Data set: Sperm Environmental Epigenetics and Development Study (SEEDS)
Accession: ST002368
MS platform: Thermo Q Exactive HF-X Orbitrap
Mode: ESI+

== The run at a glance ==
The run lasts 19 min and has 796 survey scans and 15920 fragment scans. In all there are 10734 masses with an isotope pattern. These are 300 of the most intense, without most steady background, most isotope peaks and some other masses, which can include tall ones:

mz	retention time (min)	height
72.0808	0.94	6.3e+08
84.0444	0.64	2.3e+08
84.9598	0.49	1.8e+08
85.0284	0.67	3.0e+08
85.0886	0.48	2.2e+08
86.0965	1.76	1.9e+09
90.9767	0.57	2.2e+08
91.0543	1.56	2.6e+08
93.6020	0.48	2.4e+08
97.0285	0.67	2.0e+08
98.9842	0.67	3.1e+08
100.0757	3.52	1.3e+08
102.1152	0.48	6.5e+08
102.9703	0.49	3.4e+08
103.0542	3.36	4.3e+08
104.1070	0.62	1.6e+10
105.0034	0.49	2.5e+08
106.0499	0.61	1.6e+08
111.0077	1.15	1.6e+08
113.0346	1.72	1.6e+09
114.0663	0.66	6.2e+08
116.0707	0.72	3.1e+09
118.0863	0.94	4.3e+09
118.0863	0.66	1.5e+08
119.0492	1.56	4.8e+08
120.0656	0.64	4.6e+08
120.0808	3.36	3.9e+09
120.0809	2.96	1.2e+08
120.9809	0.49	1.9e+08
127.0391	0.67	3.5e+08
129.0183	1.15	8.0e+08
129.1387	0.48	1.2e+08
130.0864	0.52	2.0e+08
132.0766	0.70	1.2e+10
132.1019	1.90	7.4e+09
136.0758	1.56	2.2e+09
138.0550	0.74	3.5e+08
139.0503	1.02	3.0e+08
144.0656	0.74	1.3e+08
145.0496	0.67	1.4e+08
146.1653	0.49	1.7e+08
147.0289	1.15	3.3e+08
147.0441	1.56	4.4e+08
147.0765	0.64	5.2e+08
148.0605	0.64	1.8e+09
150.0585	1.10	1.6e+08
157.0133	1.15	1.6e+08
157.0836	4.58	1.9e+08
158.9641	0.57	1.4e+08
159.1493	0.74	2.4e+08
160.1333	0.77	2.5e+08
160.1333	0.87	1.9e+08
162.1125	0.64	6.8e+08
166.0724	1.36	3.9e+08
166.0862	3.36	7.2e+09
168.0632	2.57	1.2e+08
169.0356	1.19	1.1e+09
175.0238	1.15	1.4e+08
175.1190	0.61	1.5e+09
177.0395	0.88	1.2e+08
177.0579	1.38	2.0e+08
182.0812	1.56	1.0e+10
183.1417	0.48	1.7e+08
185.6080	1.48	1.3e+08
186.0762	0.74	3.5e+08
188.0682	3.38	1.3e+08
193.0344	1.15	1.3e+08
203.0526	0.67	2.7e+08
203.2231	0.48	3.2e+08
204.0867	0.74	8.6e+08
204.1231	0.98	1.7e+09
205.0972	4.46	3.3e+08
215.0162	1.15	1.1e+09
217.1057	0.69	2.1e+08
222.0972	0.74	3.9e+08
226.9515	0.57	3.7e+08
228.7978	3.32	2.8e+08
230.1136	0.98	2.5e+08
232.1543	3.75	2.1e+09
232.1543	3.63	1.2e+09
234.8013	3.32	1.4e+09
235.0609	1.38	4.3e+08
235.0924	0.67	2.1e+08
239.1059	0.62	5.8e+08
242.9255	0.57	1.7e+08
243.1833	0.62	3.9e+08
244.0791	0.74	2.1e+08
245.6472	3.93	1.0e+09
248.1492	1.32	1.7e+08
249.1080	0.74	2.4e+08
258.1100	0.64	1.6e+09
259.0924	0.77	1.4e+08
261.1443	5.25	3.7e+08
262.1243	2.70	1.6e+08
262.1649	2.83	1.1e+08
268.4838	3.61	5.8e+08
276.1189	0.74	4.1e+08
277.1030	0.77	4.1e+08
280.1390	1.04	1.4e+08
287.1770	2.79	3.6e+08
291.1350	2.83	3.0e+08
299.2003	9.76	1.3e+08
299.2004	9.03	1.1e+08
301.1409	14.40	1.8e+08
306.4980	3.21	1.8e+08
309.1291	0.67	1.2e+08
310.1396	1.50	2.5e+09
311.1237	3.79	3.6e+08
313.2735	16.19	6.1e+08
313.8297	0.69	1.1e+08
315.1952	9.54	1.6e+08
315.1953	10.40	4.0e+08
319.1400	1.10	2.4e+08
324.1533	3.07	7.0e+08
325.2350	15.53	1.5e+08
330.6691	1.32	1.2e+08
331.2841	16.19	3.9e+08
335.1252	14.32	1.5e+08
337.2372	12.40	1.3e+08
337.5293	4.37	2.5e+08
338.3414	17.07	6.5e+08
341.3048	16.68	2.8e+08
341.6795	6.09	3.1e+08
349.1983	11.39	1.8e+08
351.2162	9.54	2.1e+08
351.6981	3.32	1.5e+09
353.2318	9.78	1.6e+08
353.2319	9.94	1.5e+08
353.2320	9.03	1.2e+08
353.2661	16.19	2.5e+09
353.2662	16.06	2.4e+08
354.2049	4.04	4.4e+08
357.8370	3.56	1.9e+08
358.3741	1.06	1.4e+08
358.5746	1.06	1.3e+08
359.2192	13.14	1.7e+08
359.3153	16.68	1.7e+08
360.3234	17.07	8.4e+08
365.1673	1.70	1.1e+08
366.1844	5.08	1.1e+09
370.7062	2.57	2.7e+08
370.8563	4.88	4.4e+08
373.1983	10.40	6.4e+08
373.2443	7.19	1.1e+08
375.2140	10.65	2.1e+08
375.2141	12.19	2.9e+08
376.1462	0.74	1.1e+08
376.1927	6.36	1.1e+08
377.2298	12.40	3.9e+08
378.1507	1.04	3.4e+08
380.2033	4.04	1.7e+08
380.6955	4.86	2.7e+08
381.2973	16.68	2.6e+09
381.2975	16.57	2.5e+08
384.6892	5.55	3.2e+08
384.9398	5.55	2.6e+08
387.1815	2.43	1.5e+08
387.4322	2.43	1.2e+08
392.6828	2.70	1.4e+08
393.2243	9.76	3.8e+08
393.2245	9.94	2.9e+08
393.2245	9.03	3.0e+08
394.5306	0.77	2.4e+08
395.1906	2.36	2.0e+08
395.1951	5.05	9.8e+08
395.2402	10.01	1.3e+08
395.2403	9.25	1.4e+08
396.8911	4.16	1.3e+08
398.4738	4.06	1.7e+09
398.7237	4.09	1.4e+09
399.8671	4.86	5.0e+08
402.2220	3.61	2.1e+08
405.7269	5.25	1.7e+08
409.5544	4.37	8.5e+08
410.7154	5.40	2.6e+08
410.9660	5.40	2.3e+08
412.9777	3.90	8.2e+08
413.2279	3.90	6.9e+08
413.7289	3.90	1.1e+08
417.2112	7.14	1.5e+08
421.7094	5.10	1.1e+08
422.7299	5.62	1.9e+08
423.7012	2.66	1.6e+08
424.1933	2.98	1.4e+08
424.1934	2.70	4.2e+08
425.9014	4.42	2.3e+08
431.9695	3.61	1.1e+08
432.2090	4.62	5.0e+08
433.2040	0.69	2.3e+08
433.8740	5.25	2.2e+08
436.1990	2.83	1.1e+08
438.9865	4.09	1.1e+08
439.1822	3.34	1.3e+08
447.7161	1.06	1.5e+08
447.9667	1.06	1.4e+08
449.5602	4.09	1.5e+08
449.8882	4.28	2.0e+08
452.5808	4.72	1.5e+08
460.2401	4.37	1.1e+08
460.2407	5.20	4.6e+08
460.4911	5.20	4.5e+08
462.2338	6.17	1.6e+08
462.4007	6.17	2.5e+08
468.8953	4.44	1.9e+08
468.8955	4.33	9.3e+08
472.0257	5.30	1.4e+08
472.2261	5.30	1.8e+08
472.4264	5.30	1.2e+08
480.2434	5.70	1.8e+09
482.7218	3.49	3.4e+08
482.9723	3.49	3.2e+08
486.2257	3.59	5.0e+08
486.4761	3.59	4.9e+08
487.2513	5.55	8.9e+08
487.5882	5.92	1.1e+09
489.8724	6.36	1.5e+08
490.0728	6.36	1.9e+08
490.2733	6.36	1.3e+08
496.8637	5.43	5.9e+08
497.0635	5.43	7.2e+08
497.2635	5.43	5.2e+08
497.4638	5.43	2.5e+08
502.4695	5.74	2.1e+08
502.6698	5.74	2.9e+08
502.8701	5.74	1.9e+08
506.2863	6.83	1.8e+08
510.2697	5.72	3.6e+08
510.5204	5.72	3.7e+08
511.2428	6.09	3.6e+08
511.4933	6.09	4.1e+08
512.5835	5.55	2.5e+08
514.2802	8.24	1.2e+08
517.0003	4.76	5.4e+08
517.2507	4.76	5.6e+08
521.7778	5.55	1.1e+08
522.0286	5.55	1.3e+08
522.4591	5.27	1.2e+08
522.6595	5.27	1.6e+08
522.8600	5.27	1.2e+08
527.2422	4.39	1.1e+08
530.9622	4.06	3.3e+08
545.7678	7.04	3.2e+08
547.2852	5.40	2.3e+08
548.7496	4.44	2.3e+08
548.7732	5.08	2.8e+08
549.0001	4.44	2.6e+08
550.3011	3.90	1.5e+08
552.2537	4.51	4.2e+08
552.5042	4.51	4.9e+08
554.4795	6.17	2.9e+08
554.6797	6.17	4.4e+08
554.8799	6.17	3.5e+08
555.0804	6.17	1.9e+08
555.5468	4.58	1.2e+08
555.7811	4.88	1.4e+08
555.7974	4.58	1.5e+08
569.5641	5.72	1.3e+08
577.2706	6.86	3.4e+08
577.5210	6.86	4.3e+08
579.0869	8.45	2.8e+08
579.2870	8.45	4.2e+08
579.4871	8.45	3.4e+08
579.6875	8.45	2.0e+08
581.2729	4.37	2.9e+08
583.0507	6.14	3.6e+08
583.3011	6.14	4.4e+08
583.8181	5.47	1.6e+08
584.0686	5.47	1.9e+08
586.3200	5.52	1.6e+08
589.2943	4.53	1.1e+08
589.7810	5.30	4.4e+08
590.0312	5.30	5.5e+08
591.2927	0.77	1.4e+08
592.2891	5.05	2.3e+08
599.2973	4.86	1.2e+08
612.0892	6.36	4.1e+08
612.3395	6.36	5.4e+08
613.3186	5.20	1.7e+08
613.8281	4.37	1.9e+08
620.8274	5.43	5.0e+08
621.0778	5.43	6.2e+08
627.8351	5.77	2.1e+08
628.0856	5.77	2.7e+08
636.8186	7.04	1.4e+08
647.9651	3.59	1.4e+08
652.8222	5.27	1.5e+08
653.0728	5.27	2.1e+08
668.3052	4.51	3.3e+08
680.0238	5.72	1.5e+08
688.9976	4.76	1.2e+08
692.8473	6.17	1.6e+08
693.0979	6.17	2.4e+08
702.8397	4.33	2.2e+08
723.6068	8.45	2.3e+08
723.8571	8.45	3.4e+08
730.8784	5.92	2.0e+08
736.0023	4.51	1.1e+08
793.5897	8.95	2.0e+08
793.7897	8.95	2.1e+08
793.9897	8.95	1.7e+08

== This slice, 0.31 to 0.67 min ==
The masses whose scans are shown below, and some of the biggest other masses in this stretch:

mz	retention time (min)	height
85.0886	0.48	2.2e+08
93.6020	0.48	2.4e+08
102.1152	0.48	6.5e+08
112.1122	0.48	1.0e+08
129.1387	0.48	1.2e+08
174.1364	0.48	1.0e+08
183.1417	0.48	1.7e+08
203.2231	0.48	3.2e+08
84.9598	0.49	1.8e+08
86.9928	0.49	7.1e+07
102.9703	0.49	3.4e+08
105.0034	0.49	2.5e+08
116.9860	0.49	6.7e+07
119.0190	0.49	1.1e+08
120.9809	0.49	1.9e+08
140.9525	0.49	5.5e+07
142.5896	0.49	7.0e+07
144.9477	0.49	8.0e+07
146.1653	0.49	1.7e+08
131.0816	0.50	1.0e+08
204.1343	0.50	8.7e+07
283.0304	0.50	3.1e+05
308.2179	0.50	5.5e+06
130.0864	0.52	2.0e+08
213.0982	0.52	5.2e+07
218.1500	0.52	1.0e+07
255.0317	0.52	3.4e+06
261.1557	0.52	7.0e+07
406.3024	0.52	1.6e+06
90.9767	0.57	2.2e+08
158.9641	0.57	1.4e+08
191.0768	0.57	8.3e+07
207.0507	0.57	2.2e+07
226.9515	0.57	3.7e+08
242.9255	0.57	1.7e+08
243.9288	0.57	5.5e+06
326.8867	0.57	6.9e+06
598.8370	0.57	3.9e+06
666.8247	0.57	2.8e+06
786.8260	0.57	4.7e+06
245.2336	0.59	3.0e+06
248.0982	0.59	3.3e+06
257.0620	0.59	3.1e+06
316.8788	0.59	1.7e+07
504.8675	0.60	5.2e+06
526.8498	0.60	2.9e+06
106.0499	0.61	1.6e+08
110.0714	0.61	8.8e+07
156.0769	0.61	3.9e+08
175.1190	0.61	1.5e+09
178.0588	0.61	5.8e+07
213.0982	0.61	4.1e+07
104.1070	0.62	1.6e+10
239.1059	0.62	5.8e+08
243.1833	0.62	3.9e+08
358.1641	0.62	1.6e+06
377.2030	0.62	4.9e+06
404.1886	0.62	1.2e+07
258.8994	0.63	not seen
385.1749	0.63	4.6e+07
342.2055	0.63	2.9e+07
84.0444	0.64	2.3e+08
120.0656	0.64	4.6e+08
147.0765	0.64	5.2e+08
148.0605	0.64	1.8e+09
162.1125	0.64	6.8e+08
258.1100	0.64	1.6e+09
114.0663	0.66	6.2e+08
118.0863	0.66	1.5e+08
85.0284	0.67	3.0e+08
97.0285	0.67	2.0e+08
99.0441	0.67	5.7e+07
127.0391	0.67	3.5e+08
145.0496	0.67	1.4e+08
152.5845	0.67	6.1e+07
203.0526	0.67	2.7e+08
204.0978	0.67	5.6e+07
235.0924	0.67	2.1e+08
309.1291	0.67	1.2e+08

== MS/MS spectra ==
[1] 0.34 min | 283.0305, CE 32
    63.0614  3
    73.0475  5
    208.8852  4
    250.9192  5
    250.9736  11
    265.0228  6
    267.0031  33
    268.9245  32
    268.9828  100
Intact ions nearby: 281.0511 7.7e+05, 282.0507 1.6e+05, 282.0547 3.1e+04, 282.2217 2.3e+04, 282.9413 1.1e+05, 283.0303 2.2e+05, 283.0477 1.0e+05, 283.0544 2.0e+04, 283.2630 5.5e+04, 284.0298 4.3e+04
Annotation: Likely inorganic or metal-containing ion. The spectrum may be mixed.

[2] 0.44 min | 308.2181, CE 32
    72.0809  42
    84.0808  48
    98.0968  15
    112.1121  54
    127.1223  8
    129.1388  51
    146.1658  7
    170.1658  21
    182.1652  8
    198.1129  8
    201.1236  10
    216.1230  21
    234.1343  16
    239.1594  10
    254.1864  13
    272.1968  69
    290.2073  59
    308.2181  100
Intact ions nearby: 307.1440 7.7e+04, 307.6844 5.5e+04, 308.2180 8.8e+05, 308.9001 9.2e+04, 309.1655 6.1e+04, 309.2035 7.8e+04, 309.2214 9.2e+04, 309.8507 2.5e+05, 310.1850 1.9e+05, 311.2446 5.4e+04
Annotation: C13H30N3O5+; most likely C13H29N3O5 as [M+H]+. No structure assigned.
Peak assignments: 72.0809 C4H10N+; 84.0808 C5H10N+; 98.0968 C6H12N+; 112.1121 C7H14N+; 127.1223 C7H15N2+; 129.1388 C7H17N2+; 146.1658 C7H20N3+; 170.1658 C9H20N3+; 182.1652 C10H20N3+; 198.1129 C10H16NO3+; 216.1230 C10H18NO4+; 234.1343 C10H20NO5+ loss of C3H10N2; 254.1864 C13H24N3O2+ loss of 3 H2O; 272.1968 C13H26N3O3+ loss of 2 H2O; 290.2073 C13H28N3O4+ loss of H2O; 308.2181 C13H30N3O5+ (precursor)

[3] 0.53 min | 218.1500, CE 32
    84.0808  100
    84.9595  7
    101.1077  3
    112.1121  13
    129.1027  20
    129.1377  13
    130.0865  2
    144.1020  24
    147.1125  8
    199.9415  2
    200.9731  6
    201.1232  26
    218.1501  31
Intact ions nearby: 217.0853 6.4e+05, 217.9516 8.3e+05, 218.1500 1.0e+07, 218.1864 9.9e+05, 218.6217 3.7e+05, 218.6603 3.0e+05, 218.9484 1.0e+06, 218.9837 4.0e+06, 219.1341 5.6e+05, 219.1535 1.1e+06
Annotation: Level 3: related to the [M+H]+ ion of Lysyl-serine, NCCCCC(N)C(=O)NC(CO)C(=O)O, with -O (-15.9949 Da). (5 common, 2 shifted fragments) So [M+H]+ of C9H19N3O3. Most simply one oxygen fewer (a deoxy form), position undetermined. The formula is firmer than the structure.
Peak assignments: 84.0808 C5H10N+; 101.1077 C5H13N2+; 129.1027 C6H13N2O+ loss of C3H7NO2; 130.0865 C6H12NO2+ loss of C3H8N2O; 147.1125 C6H15N2O2+ loss of C3H5NO; 201.1232 C9H17N2O3+ loss of NH3; 218.1501 C9H20N3O3+ (precursor)

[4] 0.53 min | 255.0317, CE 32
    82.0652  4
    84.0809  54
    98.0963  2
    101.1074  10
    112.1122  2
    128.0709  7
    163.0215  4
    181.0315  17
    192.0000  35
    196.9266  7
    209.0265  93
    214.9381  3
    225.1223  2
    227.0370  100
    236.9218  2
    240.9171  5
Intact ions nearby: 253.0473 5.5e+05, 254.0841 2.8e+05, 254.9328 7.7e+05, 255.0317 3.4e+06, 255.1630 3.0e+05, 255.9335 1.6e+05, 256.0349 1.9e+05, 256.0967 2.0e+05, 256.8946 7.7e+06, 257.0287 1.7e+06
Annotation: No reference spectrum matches. No confident formula. Losses from the precursor: CO to 227.0370, CH2O2 to 209.0265, C2H2O3 to 181.0315.

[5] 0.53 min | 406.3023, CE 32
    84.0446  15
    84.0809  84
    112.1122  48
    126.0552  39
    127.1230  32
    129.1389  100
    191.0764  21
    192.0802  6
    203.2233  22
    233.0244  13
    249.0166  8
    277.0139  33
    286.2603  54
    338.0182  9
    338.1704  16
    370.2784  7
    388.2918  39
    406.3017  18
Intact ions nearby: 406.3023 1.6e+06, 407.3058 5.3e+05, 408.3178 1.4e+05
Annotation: C18H40N5O5+; most likely C18H39N5O5 as [M+H]+. No structure assigned.
Chance of each structure for C18H39N5O5 [M+H]+: CC(=O)NC1C(NCCCNCCCCNCCCN)OC(CO)C(O)C1O (in silico), p=0.11; NCCCNCCCCNCCCNC(=O)CC1OC(CO)C(O)C(O)C1N (in silico), p=0.05; not listed, p=0.84
Peak assignments: 84.0446 C4H6NO+; 84.0809 C5H10N+; 112.1122 C7H14N+; 126.0552 C6H8NO2+; 127.1230 C7H15N2+; 129.1389 C7H17N2+; 203.2233 C10H27N4+; 286.2603 C14H32N5O+; 388.2918 C18H38N5O4+ loss of H2O; 406.3017 C18H40N5O5+ (precursor)

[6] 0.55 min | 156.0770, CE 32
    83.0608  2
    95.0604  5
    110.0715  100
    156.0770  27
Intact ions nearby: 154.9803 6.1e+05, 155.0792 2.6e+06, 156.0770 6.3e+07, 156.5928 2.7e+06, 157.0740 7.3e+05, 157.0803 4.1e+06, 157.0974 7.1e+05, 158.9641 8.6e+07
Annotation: Ion formula C6H10N3O2+; adduct and structure open. Possibly formed in the source.
Peak assignments: 95.0604 C5H7N2+ loss of CH3NO2; 110.0715 C5H8N3+ loss of CH2O2; 156.0770 C6H10N3O2+ (precursor)

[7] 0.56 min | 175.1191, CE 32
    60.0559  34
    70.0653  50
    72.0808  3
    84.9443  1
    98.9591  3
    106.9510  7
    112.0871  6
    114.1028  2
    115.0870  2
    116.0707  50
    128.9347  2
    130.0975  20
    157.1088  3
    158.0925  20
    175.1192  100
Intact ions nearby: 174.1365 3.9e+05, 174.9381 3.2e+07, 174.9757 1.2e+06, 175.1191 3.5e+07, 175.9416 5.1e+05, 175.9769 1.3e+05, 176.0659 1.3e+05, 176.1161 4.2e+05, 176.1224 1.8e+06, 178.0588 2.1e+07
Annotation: Arginine, C6H14N4O2, [M+H]+, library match (level 2). SMILES N=C(N)NCCCC(N)C(=O)O No standard was run, so an isomer is possible.
Peak assignments: 70.0653 C4H8N+; 72.0808 C4H10N+; 112.0871 C5H10N3+ loss of CH5NO2; 114.1028 C5H12N3+ loss of CH3NO2; 115.0870 C5H11N2O+ loss of CH4N2O; 116.0707 C5H10NO2+ from *CCCC(N)C(=O)O; 130.0975 C5H12N3O+ loss of CH3NO; 157.1088 C6H13N4O+ loss of H2O; 158.0925 C6H12N3O2+ loss of NH3; 175.1192 C6H15N4O2+ (precursor)

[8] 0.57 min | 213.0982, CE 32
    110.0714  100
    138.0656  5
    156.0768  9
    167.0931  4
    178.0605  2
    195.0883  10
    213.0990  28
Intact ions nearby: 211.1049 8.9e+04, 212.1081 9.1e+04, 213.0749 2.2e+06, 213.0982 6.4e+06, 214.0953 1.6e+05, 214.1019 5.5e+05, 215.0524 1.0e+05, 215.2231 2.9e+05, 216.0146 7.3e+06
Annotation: Likely Gly-his, NCC(=O)NC(Cc1cnc[nH]1)C(=O)O or a close isomer (C8H12N4O3, [M+H]+).
Peak assignments: 110.0714 C5H8N3+; 138.0656 C6H8N3O+ loss of C2H5NO2; 156.0768 C6H10N3O2+ loss of C2H3NO; 195.0883 C8H11N4O2+ loss of H2O; 213.0990 C8H13N4O3+ (precursor)

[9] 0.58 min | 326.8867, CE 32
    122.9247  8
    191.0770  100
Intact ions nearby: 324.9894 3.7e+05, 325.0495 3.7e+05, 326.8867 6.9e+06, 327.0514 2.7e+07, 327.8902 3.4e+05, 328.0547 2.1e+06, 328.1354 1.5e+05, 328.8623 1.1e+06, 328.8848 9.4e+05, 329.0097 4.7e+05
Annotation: Likely inorganic or metal-containing ion. The spectrum may be mixed.

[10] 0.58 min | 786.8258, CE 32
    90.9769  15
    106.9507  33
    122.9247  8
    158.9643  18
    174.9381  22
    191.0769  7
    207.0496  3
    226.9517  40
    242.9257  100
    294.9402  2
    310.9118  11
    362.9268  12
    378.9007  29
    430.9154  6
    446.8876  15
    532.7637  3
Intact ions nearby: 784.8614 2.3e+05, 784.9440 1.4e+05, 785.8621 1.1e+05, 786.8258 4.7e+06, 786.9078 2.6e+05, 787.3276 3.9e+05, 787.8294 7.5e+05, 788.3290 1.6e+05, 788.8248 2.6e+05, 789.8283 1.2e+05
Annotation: Likely salt cluster ion: C11H7O18F6Na9K+.

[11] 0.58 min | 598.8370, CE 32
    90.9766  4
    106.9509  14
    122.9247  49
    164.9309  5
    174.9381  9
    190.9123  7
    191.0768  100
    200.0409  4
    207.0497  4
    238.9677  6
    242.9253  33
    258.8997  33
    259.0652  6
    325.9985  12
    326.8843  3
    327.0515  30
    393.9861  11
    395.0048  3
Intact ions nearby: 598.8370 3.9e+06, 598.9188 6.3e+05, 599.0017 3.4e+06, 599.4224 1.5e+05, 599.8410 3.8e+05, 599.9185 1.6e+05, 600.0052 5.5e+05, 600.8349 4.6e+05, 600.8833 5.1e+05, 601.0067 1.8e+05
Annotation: Likely inorganic or metal-containing ion. The spectrum may be mixed.

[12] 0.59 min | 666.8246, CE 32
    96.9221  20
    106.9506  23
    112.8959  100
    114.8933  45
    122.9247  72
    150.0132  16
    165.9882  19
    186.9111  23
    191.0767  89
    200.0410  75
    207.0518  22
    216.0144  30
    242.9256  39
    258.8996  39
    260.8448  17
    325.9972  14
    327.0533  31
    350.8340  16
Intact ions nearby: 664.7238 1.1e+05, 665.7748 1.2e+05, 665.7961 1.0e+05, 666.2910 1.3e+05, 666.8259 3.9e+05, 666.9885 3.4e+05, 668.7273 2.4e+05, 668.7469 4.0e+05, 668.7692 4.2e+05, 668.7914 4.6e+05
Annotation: Likely inorganic or metal-containing ion. The spectrum may be mixed.

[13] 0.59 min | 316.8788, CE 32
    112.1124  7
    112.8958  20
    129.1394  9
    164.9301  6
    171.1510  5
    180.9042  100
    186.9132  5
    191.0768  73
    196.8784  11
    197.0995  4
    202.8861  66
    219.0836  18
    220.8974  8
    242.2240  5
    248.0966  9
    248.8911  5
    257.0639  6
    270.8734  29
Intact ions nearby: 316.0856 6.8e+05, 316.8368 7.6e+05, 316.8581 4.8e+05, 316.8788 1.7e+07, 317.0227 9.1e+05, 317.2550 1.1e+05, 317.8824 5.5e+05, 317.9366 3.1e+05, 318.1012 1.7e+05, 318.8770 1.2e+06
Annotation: Likely inorganic or metal-containing ion.

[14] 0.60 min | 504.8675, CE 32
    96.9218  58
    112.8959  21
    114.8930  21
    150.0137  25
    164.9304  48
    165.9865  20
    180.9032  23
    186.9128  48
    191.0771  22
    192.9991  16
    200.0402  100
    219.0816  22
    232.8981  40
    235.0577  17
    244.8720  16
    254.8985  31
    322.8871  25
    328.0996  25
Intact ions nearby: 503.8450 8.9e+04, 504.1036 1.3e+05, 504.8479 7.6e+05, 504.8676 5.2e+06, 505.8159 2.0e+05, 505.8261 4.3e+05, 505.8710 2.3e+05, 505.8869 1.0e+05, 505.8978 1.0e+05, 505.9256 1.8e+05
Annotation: Likely inorganic or metal-containing ion. A better scan would help confirm this.

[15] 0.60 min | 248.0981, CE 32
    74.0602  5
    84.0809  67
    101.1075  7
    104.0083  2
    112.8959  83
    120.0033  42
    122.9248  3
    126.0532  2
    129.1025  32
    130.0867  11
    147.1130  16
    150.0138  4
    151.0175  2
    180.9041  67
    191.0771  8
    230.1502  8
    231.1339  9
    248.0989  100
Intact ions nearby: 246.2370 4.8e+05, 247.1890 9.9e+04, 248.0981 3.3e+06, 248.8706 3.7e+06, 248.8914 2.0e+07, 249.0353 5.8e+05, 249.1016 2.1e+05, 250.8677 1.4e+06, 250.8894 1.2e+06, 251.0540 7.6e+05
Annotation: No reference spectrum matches. No confident formula.

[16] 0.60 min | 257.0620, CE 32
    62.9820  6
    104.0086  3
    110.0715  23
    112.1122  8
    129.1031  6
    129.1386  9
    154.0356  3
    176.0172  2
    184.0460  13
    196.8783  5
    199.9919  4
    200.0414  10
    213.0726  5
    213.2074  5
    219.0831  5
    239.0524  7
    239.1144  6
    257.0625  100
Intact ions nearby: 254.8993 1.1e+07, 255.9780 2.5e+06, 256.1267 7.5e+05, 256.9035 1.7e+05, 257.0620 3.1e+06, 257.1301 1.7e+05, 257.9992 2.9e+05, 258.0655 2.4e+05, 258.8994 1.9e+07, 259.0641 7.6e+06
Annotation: Elutes with scan 8, and together they fit one molecule, C8H12N4O3, as [M+H]+ there and [M+2Na-H]+ here. Going by this scan only: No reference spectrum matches. No confident formula. Losses from the precursor: H2O to 239.0524, CO2 to 213.0726.

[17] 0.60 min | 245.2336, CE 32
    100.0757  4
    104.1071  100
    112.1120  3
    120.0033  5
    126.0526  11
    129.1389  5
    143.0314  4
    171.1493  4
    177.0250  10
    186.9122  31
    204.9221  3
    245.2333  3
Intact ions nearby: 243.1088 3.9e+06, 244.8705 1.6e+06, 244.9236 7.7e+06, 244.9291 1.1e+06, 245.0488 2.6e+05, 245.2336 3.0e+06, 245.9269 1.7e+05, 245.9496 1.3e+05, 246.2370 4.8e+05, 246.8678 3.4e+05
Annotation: Likely N1-acetylspermine, CC(=O)NCCCNCCCCNCCCN (C12H28N4O, [M+H]+). A better scan would help confirm this. The spectrum may be mixed.
Chance of each structure for C12H28N4O [M+H]+: N1-acetylspermine, CC(=O)NCCCNCCCCNCCCN, p=0.87; not listed, p=0.13
Peak assignments: 104.1071 C5H14NO+; 129.1389 C7H17N2+ from *CCCCNCCCN; 171.1493 C9H19N2O+ from *CCCCNCCCNC(C)=O; 245.2333 C12H29N4O+ (precursor)

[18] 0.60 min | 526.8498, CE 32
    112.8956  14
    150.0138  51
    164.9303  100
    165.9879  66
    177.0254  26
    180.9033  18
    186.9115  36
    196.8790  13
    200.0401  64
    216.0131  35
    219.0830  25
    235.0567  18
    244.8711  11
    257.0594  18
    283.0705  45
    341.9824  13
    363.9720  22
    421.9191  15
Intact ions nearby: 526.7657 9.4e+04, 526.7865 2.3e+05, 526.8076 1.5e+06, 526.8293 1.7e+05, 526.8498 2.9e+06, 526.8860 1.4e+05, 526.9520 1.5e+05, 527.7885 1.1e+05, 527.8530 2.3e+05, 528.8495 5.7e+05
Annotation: Likely inorganic or metal-containing ion. A better scan would help confirm this.

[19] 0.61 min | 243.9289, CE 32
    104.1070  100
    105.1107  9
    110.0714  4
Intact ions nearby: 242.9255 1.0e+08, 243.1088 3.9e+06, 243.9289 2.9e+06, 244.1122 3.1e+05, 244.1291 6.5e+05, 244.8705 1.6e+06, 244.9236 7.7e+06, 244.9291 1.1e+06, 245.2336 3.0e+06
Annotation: Likely inorganic or metal-containing ion. A better scan would help confirm this.

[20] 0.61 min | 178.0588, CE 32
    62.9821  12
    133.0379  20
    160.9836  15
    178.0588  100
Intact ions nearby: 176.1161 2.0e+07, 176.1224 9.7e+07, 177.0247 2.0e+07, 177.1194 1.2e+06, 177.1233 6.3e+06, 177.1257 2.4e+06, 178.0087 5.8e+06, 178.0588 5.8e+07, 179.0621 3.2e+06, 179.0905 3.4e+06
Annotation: Likely histidine, NC(Cc1c[nH]cn1)C(=O)O (C6H9N3O2, [M+Na]+).

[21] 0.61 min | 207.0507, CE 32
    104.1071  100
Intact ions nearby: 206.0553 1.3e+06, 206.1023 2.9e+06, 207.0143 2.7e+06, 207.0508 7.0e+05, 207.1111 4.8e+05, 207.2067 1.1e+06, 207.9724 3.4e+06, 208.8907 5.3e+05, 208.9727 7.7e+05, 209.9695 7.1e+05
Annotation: Ion formula probably C6H13KN2NaO2+. This ion alone may not settle the call. Much of the strong signal is not assigned to this ion. The spectrum may be mixed.

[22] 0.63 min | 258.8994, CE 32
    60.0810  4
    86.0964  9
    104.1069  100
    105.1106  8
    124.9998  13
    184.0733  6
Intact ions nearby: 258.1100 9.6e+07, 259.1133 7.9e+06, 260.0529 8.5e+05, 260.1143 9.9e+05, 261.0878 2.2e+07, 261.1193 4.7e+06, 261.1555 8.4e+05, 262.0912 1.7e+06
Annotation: Likely salt cluster ion: C3H3O6Na2K2+. A better scan would help confirm this.

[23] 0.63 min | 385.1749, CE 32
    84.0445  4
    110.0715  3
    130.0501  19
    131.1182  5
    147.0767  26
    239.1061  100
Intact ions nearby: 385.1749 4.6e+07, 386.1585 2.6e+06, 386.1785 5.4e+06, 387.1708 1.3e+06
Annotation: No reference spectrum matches. Formula candidates: C15H26N6O4P+ 0.27; C21H25N2O5+ 0.09. By mass alone: 147.0767 C5H11N2O3+, 130.0501 C5H8NO3+.

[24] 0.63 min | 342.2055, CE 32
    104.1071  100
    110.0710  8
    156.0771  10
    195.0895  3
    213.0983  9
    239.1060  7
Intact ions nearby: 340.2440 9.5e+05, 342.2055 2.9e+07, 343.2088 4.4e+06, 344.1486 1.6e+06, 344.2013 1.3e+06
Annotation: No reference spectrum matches. No confident formula. By mass alone: 110.0710 C5H8N3+, 104.1071 C5H14NO+. Often a marker: 104.1071 (choline); isomers are possible.

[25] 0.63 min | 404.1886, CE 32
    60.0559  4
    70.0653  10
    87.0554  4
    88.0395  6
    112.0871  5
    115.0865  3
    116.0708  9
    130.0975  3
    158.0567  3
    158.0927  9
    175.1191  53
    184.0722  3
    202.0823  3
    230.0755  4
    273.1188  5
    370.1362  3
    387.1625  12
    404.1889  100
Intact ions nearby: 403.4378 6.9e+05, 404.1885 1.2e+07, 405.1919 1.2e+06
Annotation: Tentatively Asn-Asp-Arg, NC(=O)CC(N)C(=O)NC(CC(=O)O)C(=O)NC(CCCN=C(N)N)C(=O)O or a related isomer (C14H25N7O7, [M+H]+). Likely class: Polypeptides.
Chance of each structure for C14H25N7O7 [M+H]+: Asn-Asp-Arg, NC(=O)CC(N)C(=O)NC(CC(=O)O)C(=O)NC(CCCN=C(N)N)C(=O)O, p=0.41; not listed, p=0.59
Peak assignments: 70.0653 C4H8N+; 87.0554 C3H7N2O+; 88.0395 C3H6NO2+; 112.0871 C5H10N3+; 115.0865 C5H11N2O+; 116.0708 C5H10NO2+; 130.0975 C5H12N3O+; 158.0567 C5H8N3O3+; 158.0927 C6H12N3O2+; 175.1191 C6H15N4O2+; 202.0823 C7H12N3O4+; 273.1188 C10H17N4O5+; 387.1625 C14H23N6O7+ loss of NH3; 404.1889 C14H26N7O7+ (precursor)

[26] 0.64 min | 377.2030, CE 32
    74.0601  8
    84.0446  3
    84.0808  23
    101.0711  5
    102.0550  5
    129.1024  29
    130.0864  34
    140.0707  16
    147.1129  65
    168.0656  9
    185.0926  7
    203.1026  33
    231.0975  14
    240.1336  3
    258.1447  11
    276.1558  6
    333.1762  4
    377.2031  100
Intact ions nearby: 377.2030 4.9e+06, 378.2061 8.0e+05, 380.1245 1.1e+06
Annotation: Tentatively TEK, CC(O)C(N)C(=O)NC(CCC(=O)O)C(=O)NC(CCCCN)C(=O)O or a related isomer (C15H28N4O7, [M+H]+). Likely class: Polypeptides.
Chance of each structure for C15H28N4O7 [M+H]+: TEK, CC(O)C(N)C(=O)NC(CCC(=O)O)C(=O)NC(CCCCN)C(=O)O, p=0.29; not listed, p=0.71
Peak assignments: 74.0601 C3H8NO+; 84.0446 C4H6NO+; 84.0808 C5H10N+; 101.0711 C4H9N2O+; 102.0550 C4H8NO2+; 129.1024 C6H13N2O+; 130.0864 C6H12NO2+; 140.0707 C7H10NO2+; 147.1129 C6H15N2O2+; 168.0656 C8H10NO3+; 185.0926 C8H13N2O3+; 203.1026 C8H15N2O4+; 231.0975 C9H15N2O5+; 240.1336 C11H18N3O3+; 258.1447 C11H20N3O4+; 276.1558 C11H22N3O5+; 333.1762 C13H25N4O6+ loss of C2H4O; 377.2031 C15H29N4O7+ (precursor)

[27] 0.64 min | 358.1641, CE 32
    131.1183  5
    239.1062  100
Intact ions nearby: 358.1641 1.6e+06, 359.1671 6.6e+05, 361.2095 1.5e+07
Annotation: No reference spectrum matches. No confident formula.

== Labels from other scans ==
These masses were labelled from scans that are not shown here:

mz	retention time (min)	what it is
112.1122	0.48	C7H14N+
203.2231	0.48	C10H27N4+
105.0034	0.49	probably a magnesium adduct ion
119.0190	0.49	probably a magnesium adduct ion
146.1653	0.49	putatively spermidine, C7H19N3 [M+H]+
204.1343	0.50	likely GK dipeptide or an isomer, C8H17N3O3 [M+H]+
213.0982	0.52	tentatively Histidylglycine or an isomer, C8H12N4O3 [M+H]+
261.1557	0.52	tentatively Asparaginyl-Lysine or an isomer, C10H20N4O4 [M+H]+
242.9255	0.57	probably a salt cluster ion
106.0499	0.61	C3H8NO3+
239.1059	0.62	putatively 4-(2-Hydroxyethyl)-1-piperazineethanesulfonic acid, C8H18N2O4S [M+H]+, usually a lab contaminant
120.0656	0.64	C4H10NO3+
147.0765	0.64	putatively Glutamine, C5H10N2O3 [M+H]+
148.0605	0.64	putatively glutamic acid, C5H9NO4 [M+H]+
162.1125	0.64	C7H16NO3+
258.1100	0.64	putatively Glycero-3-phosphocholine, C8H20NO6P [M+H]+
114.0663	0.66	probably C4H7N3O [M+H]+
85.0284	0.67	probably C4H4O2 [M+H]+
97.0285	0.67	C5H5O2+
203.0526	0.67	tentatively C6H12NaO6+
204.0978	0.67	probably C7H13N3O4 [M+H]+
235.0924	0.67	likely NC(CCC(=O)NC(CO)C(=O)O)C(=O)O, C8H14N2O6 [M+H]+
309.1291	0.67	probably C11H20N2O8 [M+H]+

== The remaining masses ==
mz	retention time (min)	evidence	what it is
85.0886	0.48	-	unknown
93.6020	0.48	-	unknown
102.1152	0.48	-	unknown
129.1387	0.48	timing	probably [M+H-NH3]+ of the molecule that gives 146.1653 (putatively spermidine)
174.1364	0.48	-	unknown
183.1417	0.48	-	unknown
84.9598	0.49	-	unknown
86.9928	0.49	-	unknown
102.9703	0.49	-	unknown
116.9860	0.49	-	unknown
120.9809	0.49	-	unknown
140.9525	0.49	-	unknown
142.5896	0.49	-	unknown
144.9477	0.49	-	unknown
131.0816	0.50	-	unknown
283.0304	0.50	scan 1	probably an inorganic or metal-containing ion
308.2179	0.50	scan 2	probably C13H29N3O5 [M+H]+
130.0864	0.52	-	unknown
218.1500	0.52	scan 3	probably C9H19N3O3 [M+H]+
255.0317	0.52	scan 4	unknown
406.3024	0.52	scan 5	probably C18H39N5O5 [M+H]+
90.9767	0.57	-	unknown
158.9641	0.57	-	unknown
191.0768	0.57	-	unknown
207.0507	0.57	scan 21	tentatively C6H13KN2NaO2+ (the spectrum may be mixed)
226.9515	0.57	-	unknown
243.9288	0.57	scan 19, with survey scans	probably an isotope peak of 242.9255
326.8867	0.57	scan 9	probably an inorganic or metal-containing ion
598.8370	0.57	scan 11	probably an inorganic or metal-containing ion
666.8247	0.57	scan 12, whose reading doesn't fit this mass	unknown
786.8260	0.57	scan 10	probably a salt cluster ion
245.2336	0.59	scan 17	likely N1-acetylspermine, C12H28N4O [M+H]+ (the spectrum may be mixed)
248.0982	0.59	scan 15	unknown
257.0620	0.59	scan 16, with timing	probably [M+2Na-H]+ of the molecule that gives 213.0982 (likely Gly-his or an isomer)
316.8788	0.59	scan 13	probably an inorganic or metal-containing ion
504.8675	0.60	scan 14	probably an inorganic or metal-containing ion
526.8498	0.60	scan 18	probably an inorganic or metal-containing ion
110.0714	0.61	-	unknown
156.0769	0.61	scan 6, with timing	probably [M+H]+ of the molecule that gives 178.0588 (likely histidine)
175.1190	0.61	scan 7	putatively Arginine, C6H14N4O2 [M+H]+
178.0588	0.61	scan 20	likely histidine, C6H9N3O2 [M+Na]+
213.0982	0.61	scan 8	likely Gly-his or an isomer, C8H12N4O3 [M+H]+
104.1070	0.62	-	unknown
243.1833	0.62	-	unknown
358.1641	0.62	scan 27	unknown
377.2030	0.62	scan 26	tentatively TEK or an isomer, C15H28N4O7 [M+H]+
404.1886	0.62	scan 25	tentatively Asn-Asp-Arg or an isomer, C14H25N7O7 [M+H]+
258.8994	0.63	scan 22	probably a salt cluster ion (not in the survey scan, so doubtful)
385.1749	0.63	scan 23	unknown
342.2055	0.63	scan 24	unknown
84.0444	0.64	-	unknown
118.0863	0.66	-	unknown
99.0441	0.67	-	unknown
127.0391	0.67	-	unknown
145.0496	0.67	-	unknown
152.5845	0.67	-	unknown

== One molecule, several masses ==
- At 0.49 min, 2 masses probably come from one molecule, putatively spermidine (C7H19N3): 146.1653 [M+H]+ and 129.1387 [M+H-NH3]+.
- At 0.61 min, 2 masses probably come from one molecule, likely histidine (C6H9N3O2): 178.0588 [M+Na]+ and 156.0769 [M+H]+.
- At 0.61 min, 2 masses probably come from one molecule, likely Gly-his or an isomer (C8H12N4O3): 213.0982 [M+H]+ and 257.0620 [M+2Na-H]+.